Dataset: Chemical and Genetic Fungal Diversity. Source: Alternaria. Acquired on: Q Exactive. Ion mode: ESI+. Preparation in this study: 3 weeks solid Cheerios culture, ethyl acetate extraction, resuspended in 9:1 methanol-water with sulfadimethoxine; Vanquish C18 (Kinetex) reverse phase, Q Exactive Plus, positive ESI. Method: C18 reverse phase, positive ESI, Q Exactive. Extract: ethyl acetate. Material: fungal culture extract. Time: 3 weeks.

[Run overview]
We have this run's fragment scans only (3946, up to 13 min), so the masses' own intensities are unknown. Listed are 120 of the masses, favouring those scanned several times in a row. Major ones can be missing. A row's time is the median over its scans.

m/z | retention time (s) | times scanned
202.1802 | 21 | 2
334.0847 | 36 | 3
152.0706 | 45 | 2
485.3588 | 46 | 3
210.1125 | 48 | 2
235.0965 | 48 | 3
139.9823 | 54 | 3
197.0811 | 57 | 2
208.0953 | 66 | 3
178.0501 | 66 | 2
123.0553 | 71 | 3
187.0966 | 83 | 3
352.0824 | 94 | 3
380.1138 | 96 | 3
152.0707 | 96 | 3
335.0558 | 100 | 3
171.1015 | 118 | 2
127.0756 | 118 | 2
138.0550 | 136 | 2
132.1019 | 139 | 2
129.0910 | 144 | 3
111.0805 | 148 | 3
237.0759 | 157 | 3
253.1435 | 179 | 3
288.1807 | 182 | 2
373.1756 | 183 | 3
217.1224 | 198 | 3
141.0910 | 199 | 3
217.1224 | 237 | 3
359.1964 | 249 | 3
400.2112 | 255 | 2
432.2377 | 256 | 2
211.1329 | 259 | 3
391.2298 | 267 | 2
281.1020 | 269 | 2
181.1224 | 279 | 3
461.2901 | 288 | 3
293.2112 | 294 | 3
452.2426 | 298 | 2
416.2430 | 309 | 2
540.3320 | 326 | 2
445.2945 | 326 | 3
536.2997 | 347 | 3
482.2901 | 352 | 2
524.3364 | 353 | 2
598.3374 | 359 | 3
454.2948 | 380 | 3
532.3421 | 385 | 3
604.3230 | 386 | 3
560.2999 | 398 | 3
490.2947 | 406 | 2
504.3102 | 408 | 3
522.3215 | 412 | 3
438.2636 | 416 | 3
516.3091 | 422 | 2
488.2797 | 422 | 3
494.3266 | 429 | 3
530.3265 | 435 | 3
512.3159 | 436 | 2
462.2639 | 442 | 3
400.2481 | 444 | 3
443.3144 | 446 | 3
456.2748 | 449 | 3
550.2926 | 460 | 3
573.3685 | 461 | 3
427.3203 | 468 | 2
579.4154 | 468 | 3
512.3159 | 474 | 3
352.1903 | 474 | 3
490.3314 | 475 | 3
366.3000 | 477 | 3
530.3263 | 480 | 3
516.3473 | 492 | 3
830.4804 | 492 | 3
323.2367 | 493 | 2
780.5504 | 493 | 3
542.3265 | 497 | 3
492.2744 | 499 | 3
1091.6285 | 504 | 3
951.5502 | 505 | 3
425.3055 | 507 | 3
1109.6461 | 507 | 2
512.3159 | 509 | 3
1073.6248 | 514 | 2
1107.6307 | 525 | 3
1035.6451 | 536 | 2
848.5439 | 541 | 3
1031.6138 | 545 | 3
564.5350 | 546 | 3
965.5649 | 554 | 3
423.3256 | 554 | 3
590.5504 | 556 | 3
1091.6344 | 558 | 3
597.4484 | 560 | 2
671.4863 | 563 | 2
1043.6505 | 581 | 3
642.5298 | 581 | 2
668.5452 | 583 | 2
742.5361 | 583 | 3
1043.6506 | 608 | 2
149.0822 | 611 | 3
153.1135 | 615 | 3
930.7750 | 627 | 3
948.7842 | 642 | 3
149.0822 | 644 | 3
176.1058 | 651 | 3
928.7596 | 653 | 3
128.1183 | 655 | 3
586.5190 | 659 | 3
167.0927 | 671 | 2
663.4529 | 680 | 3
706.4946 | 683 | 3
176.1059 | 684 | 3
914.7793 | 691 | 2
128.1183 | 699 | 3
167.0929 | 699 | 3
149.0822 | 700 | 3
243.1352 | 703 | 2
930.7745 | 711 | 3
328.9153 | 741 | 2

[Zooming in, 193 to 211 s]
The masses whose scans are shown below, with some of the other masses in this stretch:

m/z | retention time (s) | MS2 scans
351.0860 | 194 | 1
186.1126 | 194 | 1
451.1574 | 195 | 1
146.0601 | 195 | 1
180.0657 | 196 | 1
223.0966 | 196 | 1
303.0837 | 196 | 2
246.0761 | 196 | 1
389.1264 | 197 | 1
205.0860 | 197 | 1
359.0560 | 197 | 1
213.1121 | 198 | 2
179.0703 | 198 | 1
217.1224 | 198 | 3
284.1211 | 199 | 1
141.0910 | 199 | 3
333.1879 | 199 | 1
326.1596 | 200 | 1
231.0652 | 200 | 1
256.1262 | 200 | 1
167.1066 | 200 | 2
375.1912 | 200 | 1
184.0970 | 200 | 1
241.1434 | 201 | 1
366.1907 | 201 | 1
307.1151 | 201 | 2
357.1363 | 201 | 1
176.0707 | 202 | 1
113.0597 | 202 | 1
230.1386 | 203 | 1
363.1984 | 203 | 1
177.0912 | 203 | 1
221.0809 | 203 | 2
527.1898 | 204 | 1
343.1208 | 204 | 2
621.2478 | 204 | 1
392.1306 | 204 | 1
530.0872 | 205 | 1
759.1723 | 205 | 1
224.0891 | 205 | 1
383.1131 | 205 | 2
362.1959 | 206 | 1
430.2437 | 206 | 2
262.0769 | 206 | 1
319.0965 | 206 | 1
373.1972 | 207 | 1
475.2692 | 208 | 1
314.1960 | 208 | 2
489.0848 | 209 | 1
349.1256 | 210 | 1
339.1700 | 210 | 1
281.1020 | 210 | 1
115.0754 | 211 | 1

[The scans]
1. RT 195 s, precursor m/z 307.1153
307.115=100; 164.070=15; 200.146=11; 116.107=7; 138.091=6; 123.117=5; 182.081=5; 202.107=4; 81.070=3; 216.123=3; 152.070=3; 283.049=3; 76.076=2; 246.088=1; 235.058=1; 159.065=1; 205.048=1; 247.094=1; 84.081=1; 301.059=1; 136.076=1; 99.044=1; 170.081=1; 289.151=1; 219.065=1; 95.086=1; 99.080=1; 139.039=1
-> Ion formula C14H20NaO6+; adduct and structure open. This scan alone may not settle the call.

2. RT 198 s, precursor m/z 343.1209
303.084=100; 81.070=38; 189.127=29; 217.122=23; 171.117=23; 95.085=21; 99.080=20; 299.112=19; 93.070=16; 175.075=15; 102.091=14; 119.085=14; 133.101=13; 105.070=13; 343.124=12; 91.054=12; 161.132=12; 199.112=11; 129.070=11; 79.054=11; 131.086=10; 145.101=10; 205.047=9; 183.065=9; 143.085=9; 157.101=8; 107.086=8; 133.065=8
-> Small ions: 171.117 C13H15+, 161.132 C12H17+, 157.101 C12H13+, 145.101 C11H13+, 143.085 C11H11+, 131.086 C10H11+, 129.070 C10H9+, 119.085 C9H11+, 107.086 C8H11+, 105.070 C8H9+, 102.091 C5H12NO+, 99.080 C6H11O+, 95.085 C7H11+, 93.070 C7H9+, 91.054 C7H7+, 81.070 C6H9+, 79.054 C6H7+. No formula scored well. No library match.

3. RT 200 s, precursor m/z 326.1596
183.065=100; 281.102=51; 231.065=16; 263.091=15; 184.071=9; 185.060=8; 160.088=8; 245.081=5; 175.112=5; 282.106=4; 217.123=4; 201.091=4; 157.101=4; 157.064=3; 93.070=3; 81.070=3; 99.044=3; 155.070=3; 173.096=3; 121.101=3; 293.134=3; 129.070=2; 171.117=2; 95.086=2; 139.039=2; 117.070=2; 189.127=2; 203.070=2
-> Ion formula C16H24NO6+; adduct and structure open. (p = 0.98).
Peak assignments:
m/z 175.112 C12H15O+
m/z 183.065 C9H11O4+
m/z 231.065 C13H11O4+
m/z 245.081 C14H13O4+
m/z 263.091 C14H15O5+
m/z 281.102 C14H17O6+ (loss of C2H7N)

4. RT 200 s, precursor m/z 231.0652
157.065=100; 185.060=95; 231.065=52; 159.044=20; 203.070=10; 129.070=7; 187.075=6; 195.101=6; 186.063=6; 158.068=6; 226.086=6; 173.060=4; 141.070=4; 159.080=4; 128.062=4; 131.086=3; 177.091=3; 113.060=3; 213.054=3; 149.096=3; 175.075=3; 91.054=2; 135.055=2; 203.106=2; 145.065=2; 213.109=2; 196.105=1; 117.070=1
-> Ion formula C13H11O4+; adduct and structure open. (p = 1.00).
Peak assignments:
m/z 129.070 C10H9+
m/z 141.070 C11H9+ (loss of C2H2O4)
m/z 157.065 C11H9O+ (loss of C2H2O3)
m/z 159.044 C10H7O2+ (loss of C3H4O2)
m/z 159.080 C11H11O+ (loss of C2O3)
m/z 173.060 C11H9O2+ (loss of C2H2O2)
m/z 185.060 C12H9O2+ (loss of CH2O2)
m/z 187.075 C12H11O2+ (loss of CO2)
m/z 203.070 C12H11O3+ (loss of CO)
m/z 231.065 precursor

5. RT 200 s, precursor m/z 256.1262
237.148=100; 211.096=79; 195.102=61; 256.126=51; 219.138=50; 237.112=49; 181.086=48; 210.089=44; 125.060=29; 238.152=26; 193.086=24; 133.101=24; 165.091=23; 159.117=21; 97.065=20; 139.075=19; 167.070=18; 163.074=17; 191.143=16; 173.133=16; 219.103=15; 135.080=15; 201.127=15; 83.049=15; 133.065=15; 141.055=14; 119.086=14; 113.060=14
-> Likely formula C13H18O5 ([M+H]+, ion C13H19O5+). What was isolated is the M+1 isotope of that ion. (p = 0.80)

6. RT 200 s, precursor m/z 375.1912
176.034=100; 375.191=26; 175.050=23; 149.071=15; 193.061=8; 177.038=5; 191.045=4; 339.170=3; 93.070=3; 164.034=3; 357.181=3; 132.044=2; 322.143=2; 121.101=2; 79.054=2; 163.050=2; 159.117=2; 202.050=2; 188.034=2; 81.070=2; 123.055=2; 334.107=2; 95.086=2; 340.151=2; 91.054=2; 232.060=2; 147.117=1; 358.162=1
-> Likely formula C20H26N2O5 ([M+H]+, ion C20H27N2O5+). (p = 0.97).
Peak assignments:
m/z 149.071 C8H9N2O+
m/z 175.050 C9H7N2O2+
m/z 176.034 C9H6NO3+
m/z 193.061 C9H9N2O3+
m/z 375.191 precursor

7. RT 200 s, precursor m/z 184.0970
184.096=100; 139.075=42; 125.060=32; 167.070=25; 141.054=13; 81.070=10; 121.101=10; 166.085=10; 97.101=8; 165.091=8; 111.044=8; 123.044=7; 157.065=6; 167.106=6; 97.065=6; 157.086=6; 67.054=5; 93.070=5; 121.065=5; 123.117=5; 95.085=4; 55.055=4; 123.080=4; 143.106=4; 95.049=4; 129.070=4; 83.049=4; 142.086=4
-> Likely formula C9H13NO3 ([M+H]+, ion C9H14NO3+). (p = 0.91).
Possible structures for C9H13NO3 [M+H]+ (probability):
3-Aipta, CC(=O)C1=C(O)C(C(C)C)NC1=O, p=0.19
none of these, p=0.81
Peak assignments:
m/z 55.055 C4H7+
m/z 67.054 C5H7+
m/z 81.070 C6H9+
m/z 83.049 C5H7O+
m/z 93.070 C7H9+ (loss of C2H5NO3)
m/z 95.049 C6H7O+ (loss of C3H7NO2)
m/z 95.085 C7H11+ (loss of C2H3NO3)
m/z 97.065 C6H9O+ (loss of C3H5NO2)
m/z 97.101 C7H13+ (loss of C2HNO3)
m/z 111.044 C6H7O2+ (loss of C3H7NO)
m/z 121.065 C8H9O+ (loss of CH5NO2)
m/z 123.044 C7H7O2+ (loss of C2H7NO)
m/z 123.080 C8H11O+ (loss of CH3NO2)
m/z 125.060 C7H9O2+ (loss of C2H5NO)
m/z 139.075 C8H11O2+ (loss of CH3NO)
m/z 141.054 C7H9O3+ (loss of C2H5N)
m/z 142.086 C7H12NO2+ (loss of C2H2O)
m/z 157.086 C8H13O3+ (loss of HCN)
m/z 166.085 C9H12NO2+ (loss of H2O)
m/z 167.070 C9H11O3+ (loss of NH3)
m/z 184.096 precursor

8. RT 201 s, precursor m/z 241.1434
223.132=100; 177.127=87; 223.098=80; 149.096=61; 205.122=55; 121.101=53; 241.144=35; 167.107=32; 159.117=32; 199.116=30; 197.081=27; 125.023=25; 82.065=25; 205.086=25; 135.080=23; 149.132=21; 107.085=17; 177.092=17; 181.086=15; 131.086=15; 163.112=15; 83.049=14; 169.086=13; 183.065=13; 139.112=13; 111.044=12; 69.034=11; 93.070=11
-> Likely formula C13H20O4 ([M+H]+, ion C13H21O4+). (p = 0.96).
Peak assignments:
m/z 69.034 C4H5O+
m/z 83.049 C5H7O+
m/z 93.070 C7H9+
m/z 107.085 C8H11+
m/z 111.044 C6H7O2+
m/z 125.023 C6H5O3+
m/z 131.086 C10H11+
m/z 135.080 C9H11O+
m/z 139.112 C9H15O+
m/z 149.096 C10H13O+ (loss of C3H8O3)
m/z 149.132 C11H17+ (loss of C2H4O4)
m/z 159.117 C12H15+
m/z 163.112 C11H15O+ (loss of C2H6O3)
m/z 167.107 C10H15O2+ (loss of C3H6O2)
m/z 169.086 C9H13O3+ (loss of C4H8O)
m/z 177.092 C11H13O2+
m/z 177.127 C12H17O+ (loss of CH2O2 + H2O)
m/z 181.086 C10H13O3+ (loss of C3H8O)
m/z 183.065 C9H11O4+ (loss of C4H10)
m/z 197.081 C10H13O4+ (loss of C3H8)
m/z 205.122 C13H17O2+ (loss of 2 H2O)
m/z 223.132 C13H19O3+ (loss of H2O)
m/z 241.144 precursor

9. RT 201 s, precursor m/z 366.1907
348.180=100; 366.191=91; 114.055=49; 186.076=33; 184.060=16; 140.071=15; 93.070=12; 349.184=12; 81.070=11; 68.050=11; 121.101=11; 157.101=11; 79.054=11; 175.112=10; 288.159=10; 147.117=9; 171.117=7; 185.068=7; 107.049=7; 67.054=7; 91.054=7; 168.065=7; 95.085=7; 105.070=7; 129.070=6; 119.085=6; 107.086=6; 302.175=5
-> Likely formula C19H27NO6 ([M+H]+, ion C19H28NO6+). (p = 0.84).
Possible structures for C19H27NO6 [M+H]+ (probability):
Harzianic acid, CCCC=CC=CC(O)=C1C(=O)C(CC(O)(C(=O)O)C(C)C)N(C)C1=O, p=0.21
CC1=CC(=O)OC2CC(CCCC=CCC1)OC(O)(C1COC(=O)N1)C2, p=0.03
none of these, p=0.76
Peak assignments:
m/z 67.054 C5H7+
m/z 68.050 C4H6N+
m/z 79.054 C6H7+
m/z 81.070 C6H9+
m/z 91.054 C7H7+
m/z 93.070 C7H9+
m/z 95.085 C7H11+
m/z 105.070 C8H9+
m/z 107.049 C7H7O+
m/z 107.086 C8H11+
m/z 114.055 C5H8NO2+
m/z 119.085 C9H11+
m/z 129.070 C10H9+
m/z 140.071 C7H10NO2+
m/z 157.101 C12H13+
m/z 168.065 C8H10NO3+
m/z 171.117 C13H15+
m/z 175.112 C12H15O+
m/z 184.060 C8H10NO4+
m/z 186.076 C8H12NO4+
m/z 288.159 C17H22NO3+ (loss of C2H6O3)
m/z 302.175 C18H24NO3+ (loss of CH2O2 + H2O)
m/z 348.180 C19H26NO5+ (loss of H2O)
m/z 366.191 precursor

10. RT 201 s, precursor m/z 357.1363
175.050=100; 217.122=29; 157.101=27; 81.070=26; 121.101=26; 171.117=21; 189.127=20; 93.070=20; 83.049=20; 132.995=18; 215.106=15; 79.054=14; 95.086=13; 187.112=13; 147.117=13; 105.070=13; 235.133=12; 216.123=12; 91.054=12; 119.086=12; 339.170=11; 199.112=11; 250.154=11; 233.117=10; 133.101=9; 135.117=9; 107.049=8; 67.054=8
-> Tentative composition C17H25O6S+. (p = 0.57).
Peak assignments:
m/z 67.054 C5H7+
m/z 79.054 C6H7+
m/z 81.070 C6H9+
m/z 83.049 C5H7O+
m/z 91.054 C7H7+
m/z 93.070 C7H9+
m/z 95.086 C7H11+
m/z 105.070 C8H9+
m/z 107.049 C7H7O+
m/z 119.086 C9H11+
m/z 132.995 C4H5O3S+
m/z 157.101 C12H13+
m/z 171.117 C13H15+
m/z 187.112 C13H15O+
m/z 189.127 C13H17O+
m/z 199.112 C14H15O+
m/z 215.106 C14H15O2+
m/z 217.122 C14H17O2+
m/z 233.117 C14H17O3+
m/z 235.133 C14H19O3+

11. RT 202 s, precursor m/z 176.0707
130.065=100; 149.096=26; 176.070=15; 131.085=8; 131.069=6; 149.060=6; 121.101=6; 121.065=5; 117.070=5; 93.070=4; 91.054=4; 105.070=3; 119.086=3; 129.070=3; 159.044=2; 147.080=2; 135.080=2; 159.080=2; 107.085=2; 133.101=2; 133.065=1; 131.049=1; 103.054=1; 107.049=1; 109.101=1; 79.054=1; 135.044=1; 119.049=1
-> [M+H]+ of C10H9NO2, probably Indole-3-acetic acid, O=C(O)Cc1c[nH]c2ccccc12. (p = 0.72). Class: Indoles and derivatives.
Possible structures for C10H9NO2 [M+H]+ (probability):
Indole-3-acetic acid, O=C(O)Cc1c[nH]c2ccccc12, p=0.72
none of these, p=0.28
Peak assignments:
m/z 93.070 C7H9+ (loss of C3HNO2)
m/z 117.070 C9H9+ (loss of CHNO2)
m/z 121.065 C8H9O+ (loss of C2HNO)
m/z 130.065 C9H8N+ indolylmethyl (quinolinium)
m/z 149.060 C9H9O2+ (loss of HCN)
m/z 176.070 precursor

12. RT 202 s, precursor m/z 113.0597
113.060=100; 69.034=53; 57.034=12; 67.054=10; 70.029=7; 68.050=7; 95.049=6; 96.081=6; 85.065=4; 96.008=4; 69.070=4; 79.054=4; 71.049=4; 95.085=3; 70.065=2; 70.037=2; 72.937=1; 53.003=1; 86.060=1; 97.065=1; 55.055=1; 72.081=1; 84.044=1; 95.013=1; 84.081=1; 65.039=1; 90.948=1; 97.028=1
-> Ion formula C6H9O2+; adduct and structure open. (p = 1.00).
Possible structures for C6H10O3 [M+H-H2O]+ (probability):
(Hydroxyethyl)methacrylate, C=C(C)C(=O)OCCO, p=0.14
none of these, p=0.86
Peak assignments:
m/z 57.034 C3H5O+ (loss of C3H4O)
m/z 67.054 C5H7+ (loss of CH2O2)
m/z 69.034 C4H5O+ (loss of C2H4O)
m/z 69.070 C5H9+ (loss of CO2)
m/z 71.049 C4H7O+ (loss of C2H2O)
m/z 85.065 C5H9O+ (loss of CO)
m/z 95.049 C6H7O+ (loss of H2O)
m/z 113.060 precursor

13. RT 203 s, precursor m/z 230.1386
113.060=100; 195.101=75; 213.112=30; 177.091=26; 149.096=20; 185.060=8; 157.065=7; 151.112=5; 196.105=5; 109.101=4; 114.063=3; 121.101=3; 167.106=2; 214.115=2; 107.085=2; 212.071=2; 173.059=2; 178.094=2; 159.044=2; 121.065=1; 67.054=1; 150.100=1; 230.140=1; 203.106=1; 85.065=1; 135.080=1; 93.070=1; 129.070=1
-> Ion formula C11H20NO4+; adduct and structure open. (p = 1.00).
Peak assignments:
m/z 109.101 C8H13+
m/z 113.060 C6H9O2+
m/z 149.096 C10H13O+
m/z 151.112 C10H15O+ (loss of CH5NO3)
m/z 177.091 C11H13O2+ (loss of 2 H2O + NH3)
m/z 195.101 C11H15O3+ (loss of H2O + NH3)
m/z 213.112 C11H17O4+ (loss of NH3)
m/z 230.140 precursor

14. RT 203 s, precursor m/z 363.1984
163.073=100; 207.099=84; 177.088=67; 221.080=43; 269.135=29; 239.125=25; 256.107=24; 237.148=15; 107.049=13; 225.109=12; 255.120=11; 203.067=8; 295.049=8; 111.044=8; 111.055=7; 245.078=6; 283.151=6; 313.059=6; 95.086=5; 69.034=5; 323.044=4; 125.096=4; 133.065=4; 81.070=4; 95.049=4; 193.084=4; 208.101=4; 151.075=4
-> Likely formula C13H26N6O6 ([M+H]+, ion C13H27N6O6+). (p = 0.89). Class: Organonitrogen compounds.
Possible structures for C13H26N6O6 [M+H]+ (probability):
COCN(CO)c1nc(N(CO)COC)nc(N(COC)COC)n1, p=0.46
COCN(COC)c1nc(N(CO)CO)nc(N(COC)COC)n1, p=0.23
none of these, p=0.31
Peak assignments:
m/z 69.034 C4H5O+
m/z 81.070 C6H9+
m/z 95.049 C6H7O+
m/z 95.086 C7H11+
m/z 107.049 C7H7O+
m/z 111.044 C6H7O2+
m/z 111.055 C5H7N2O+
m/z 125.096 C8H13O+
m/z 133.065 C9H9O+
m/z 163.073 C6H7N6+
m/z 177.088 C7H9N6+
m/z 269.135 C10H17N6O3+
m/z 283.151 C11H19N6O3+

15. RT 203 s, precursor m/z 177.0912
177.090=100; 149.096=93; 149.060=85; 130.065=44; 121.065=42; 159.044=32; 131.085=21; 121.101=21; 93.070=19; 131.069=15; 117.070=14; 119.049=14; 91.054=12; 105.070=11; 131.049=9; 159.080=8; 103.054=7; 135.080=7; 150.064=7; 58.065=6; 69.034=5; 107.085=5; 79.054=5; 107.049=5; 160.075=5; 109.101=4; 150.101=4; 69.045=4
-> Ion formula C11H13O2+; adduct and structure open. (p = 1.00).
Peak assignments:
m/z 69.034 C4H5O+
m/z 79.054 C6H7+ (loss of C5H6O2)
m/z 91.054 C7H7+ (loss of C4H6O2)
m/z 93.070 C7H9+ (loss of C4H4O2)
m/z 103.054 C8H7+ (loss of C3H6O2)
m/z 105.070 C8H9+ (loss of C3H4O2)
m/z 107.049 C7H7O+ (loss of C4H6O)
m/z 107.085 C8H11+ (loss of C3H2O2)
m/z 117.070 C9H9+ (loss of C2H4O2)
m/z 119.049 C8H7O+ (loss of C3H6O)
m/z 121.065 C8H9O+ (loss of C3H4O)
m/z 131.049 C9H7O+ (loss of C2H6O)
m/z 131.085 C10H11+ (loss of CH2O2)
m/z 135.080 C9H11O+ (loss of C2H2O)
m/z 149.060 C9H9O2+ (loss of C2H4)
m/z 149.096 C10H13O+ (loss of CO)
m/z 159.080 C11H11O+ (loss of H2O)
m/z 177.090 precursor

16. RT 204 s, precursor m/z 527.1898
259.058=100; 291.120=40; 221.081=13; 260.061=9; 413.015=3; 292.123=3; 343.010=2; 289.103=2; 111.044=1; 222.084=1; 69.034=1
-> Tentative composition C26H32NaO10+. (p = 0.66).
Peak assignments:
m/z 221.081 C12H13O4+
m/z 259.058 C12H12NaO5+
m/z 291.120 C14H20NaO5+

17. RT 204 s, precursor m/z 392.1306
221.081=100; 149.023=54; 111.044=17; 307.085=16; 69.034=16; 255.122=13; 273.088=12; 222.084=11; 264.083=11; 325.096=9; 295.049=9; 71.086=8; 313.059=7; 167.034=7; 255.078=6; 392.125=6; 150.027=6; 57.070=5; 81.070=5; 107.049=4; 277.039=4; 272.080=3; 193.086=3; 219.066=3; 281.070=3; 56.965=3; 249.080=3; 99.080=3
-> Small ions: 111.044 C6H7O2+, 71.086 C5H11+, 69.034 C4H5O+, 57.070 C4H9+. No formula scored well. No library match.

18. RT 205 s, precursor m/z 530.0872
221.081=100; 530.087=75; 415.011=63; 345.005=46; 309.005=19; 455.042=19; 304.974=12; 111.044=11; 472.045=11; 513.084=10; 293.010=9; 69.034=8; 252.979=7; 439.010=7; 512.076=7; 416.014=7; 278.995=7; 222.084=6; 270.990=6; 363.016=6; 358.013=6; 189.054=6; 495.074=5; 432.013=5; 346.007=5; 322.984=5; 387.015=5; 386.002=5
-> Small ions: 111.044 C6H7O2+, 69.034 C4H5O+. Formula candidates: C17H19F3N3O13+ 0.11. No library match.

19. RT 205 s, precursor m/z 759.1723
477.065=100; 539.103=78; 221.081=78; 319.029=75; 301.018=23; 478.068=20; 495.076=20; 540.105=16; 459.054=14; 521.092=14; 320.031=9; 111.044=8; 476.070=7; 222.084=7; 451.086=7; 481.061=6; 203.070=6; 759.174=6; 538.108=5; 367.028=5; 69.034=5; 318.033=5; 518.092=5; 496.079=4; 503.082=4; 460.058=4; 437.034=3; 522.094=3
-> Ion C22H39N4O23S+; neutral C22H38N4O23S, RDBE 6; structure open.
Peak assignments:
m/z 69.034 C4H5O+
m/z 111.044 C6H7O2+
m/z 203.070 C12H11O3+
m/z 221.081 C12H13O4+
m/z 459.054 C13H19N2O14S+
m/z 476.070 C14H22NO15S+
m/z 477.065 C13H21N2O15S+
m/z 481.061 C12H21N2O16S+
m/z 495.076 C13H23N2O16S+
m/z 518.092 C15H24N3O15S+
m/z 521.092 C15H25N2O16S+
m/z 539.103 C15H27N2O17S+
m/z 759.174 precursor

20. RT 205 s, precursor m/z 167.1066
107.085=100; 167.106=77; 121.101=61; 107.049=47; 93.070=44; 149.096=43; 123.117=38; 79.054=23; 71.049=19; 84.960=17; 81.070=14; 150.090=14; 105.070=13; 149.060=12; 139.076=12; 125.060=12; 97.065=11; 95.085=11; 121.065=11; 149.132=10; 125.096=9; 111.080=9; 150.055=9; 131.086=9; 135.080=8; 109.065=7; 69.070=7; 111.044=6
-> Ion formula C10H15O2+; adduct and structure open. May be an in-source fragment. (p = 1.00).
Peak assignments:
m/z 69.070 C5H9+ (loss of C5H6O2)
m/z 71.049 C4H7O+ (loss of C6H8O)
m/z 79.054 C6H7+ (loss of C4H8O2)
m/z 81.070 C6H9+ (loss of C4H6O2)
m/z 93.070 C7H9+ (loss of C3H6O2)
m/z 95.085 C7H11+ (loss of C3H4O2)
m/z 97.065 C6H9O+ (loss of C4H6O)
m/z 105.070 C8H9+ (loss of C2H6O2)
m/z 107.049 C7H7O+ (loss of C3H8O)
m/z 107.085 C8H11+ (loss of C2H4O2)
m/z 109.065 C7H9O+ (loss of C3H6O)
m/z 111.044 C6H7O2+ (loss of C4H8)
m/z 111.080 C7H11O+ (loss of C3H4O)
m/z 121.065 C8H9O+ (loss of C2H6O)
m/z 123.117 C9H15+ (loss of CO2)
m/z 125.060 C7H9O2+ (loss of C3H6)
m/z 125.096 C8H13O+ (loss of C2H2O)
m/z 131.086 C10H11+ (loss of 2 H2O)
m/z 135.080 C9H11O+ (loss of CH4O)
m/z 139.076 C8H11O2+ (loss of C2H4)
m/z 149.096 C10H13O+ (loss of H2O)
m/z 167.106 precursor

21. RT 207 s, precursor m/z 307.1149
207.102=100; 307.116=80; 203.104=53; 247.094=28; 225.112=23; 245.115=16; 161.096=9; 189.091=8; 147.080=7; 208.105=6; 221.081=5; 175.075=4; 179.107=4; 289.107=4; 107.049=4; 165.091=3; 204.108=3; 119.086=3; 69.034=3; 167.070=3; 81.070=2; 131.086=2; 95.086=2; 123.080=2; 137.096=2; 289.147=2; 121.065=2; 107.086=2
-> Likely formula C14H20O6 ([M+Na]+, ion C14H20NaO6+). (p = 0.99).
Peak assignments:
m/z 147.080 C10H11O+
m/z 161.096 C11H13O+
m/z 175.075 C11H11O2+
m/z 179.107 C11H15O2+
m/z 189.091 C12H13O2+
m/z 203.104 C11H16NaO2+
m/z 207.102 C12H15O3+
m/z 221.081 C12H13O4+
m/z 225.112 C12H17O4+ (loss of C2H3NaO2)
m/z 245.115 C13H18NaO3+ (loss of CH2O3)
m/z 247.094 C12H16NaO4+ (loss of C2H4O2)
m/z 307.116 precursor

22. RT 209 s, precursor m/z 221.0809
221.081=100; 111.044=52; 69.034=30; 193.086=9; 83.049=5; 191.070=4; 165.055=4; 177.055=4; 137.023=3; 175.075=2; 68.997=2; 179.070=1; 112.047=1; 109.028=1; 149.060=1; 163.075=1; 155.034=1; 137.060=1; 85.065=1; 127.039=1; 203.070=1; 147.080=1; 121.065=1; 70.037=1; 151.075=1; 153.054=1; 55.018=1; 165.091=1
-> Ion formula C12H13O4+; adduct and structure open. (p = 0.99).
Peak assignments:
m/z 69.034 C4H5O+
m/z 83.049 C5H7O+
m/z 111.044 C6H7O2+
m/z 137.023 C7H5O3+ (loss of C5H8O)
m/z 165.055 C9H9O3+ (loss of C3H4O)
m/z 177.055 C10H9O3+ (loss of C2H4O)
m/z 191.070 C11H11O3+ (loss of CH2O)
m/z 193.086 C11H13O3+ (loss of CO)
m/z 221.081 precursor

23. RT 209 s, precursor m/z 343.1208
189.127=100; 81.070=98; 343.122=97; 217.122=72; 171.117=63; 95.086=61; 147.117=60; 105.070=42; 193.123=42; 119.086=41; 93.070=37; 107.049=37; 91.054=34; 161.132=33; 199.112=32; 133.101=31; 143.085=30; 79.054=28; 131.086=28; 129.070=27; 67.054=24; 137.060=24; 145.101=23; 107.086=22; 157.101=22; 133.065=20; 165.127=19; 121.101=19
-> Small ions: 171.117 C13H15+, 165.127 C11H17O+, 161.132 C12H17+, 157.101 C12H13+, 145.101 C11H13+, 143.085 C11H11+, 137.060 C8H9O2+, 131.086 C10H11+, 129.070 C10H9+, 119.086 C9H11+, 107.086 C8H11+, 107.049 C7H7O+, 105.070 C8H9+, 95.086 C7H11+, 93.070 C7H9+, 91.054 C7H7+, 81.070 C6H9+, 79.054 C6H7+, 67.054 C5H7+. Formula candidates: C19H20ClN2O2+ 0.26. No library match.

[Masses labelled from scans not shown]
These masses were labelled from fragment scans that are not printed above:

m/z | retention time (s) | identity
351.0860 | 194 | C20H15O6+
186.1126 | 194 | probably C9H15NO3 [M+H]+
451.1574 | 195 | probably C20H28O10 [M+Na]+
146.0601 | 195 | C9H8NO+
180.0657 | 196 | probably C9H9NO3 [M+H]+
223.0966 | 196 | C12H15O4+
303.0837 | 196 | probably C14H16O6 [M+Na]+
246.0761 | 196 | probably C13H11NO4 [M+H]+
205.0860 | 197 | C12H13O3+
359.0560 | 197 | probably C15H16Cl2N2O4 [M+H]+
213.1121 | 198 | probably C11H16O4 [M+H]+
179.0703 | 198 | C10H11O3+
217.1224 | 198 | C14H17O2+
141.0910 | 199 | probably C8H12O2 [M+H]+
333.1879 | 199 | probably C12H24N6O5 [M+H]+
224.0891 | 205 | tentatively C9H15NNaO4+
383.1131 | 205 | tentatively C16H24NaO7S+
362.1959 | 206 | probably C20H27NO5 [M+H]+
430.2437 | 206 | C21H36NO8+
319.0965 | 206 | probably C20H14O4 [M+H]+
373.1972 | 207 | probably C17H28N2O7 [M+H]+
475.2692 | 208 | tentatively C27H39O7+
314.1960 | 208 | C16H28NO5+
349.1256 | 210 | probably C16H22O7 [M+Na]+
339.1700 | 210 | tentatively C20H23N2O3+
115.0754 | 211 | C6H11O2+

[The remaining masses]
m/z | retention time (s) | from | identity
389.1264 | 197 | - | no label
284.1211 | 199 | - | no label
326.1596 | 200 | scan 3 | C16H24NO6+
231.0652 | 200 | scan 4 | C13H11O4+
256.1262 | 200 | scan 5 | perhaps an isotope peak of C13H19O5+
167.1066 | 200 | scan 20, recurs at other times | C10H15O2+ (perhaps background, or a peak's tail)
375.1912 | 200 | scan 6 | probably C20H26N2O5 [M+H]+
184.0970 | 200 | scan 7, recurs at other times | probably C9H13NO3 [M+H]+ (perhaps background, or a peak's tail)
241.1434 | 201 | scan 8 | probably C13H20O4 [M+H]+
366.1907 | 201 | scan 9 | probably C19H27NO6 [M+H]+
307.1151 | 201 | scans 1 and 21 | probably C14H20O6 [M+Na]+
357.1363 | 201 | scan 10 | tentatively C17H25O6S+
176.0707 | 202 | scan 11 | likely Indole-3-acetic acid, C10H9NO2 [M+H]+
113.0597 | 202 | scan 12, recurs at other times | C6H9O2+ (perhaps background, or a peak's tail)
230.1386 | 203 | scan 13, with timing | probably [M+NH4]+ of the molecule that gives 213.1121 (C11H16O4)
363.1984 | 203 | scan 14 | probably C13H26N6O6 [M+H]+
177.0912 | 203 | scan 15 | C11H13O2+
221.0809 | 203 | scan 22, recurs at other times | C12H13O4+ (perhaps background, or a peak's tail)
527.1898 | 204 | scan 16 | tentatively C26H32NaO10+
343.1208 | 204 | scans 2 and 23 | no label
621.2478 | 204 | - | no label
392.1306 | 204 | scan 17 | no label
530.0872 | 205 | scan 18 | no label
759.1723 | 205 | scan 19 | C22H39N4O23S+
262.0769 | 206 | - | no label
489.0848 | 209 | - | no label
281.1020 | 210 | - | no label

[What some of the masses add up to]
- At 198 s, 2 masses probably come from one molecule, C11H16O4: 213.1121 [M+H]+ and 230.1386 [M+NH4]+.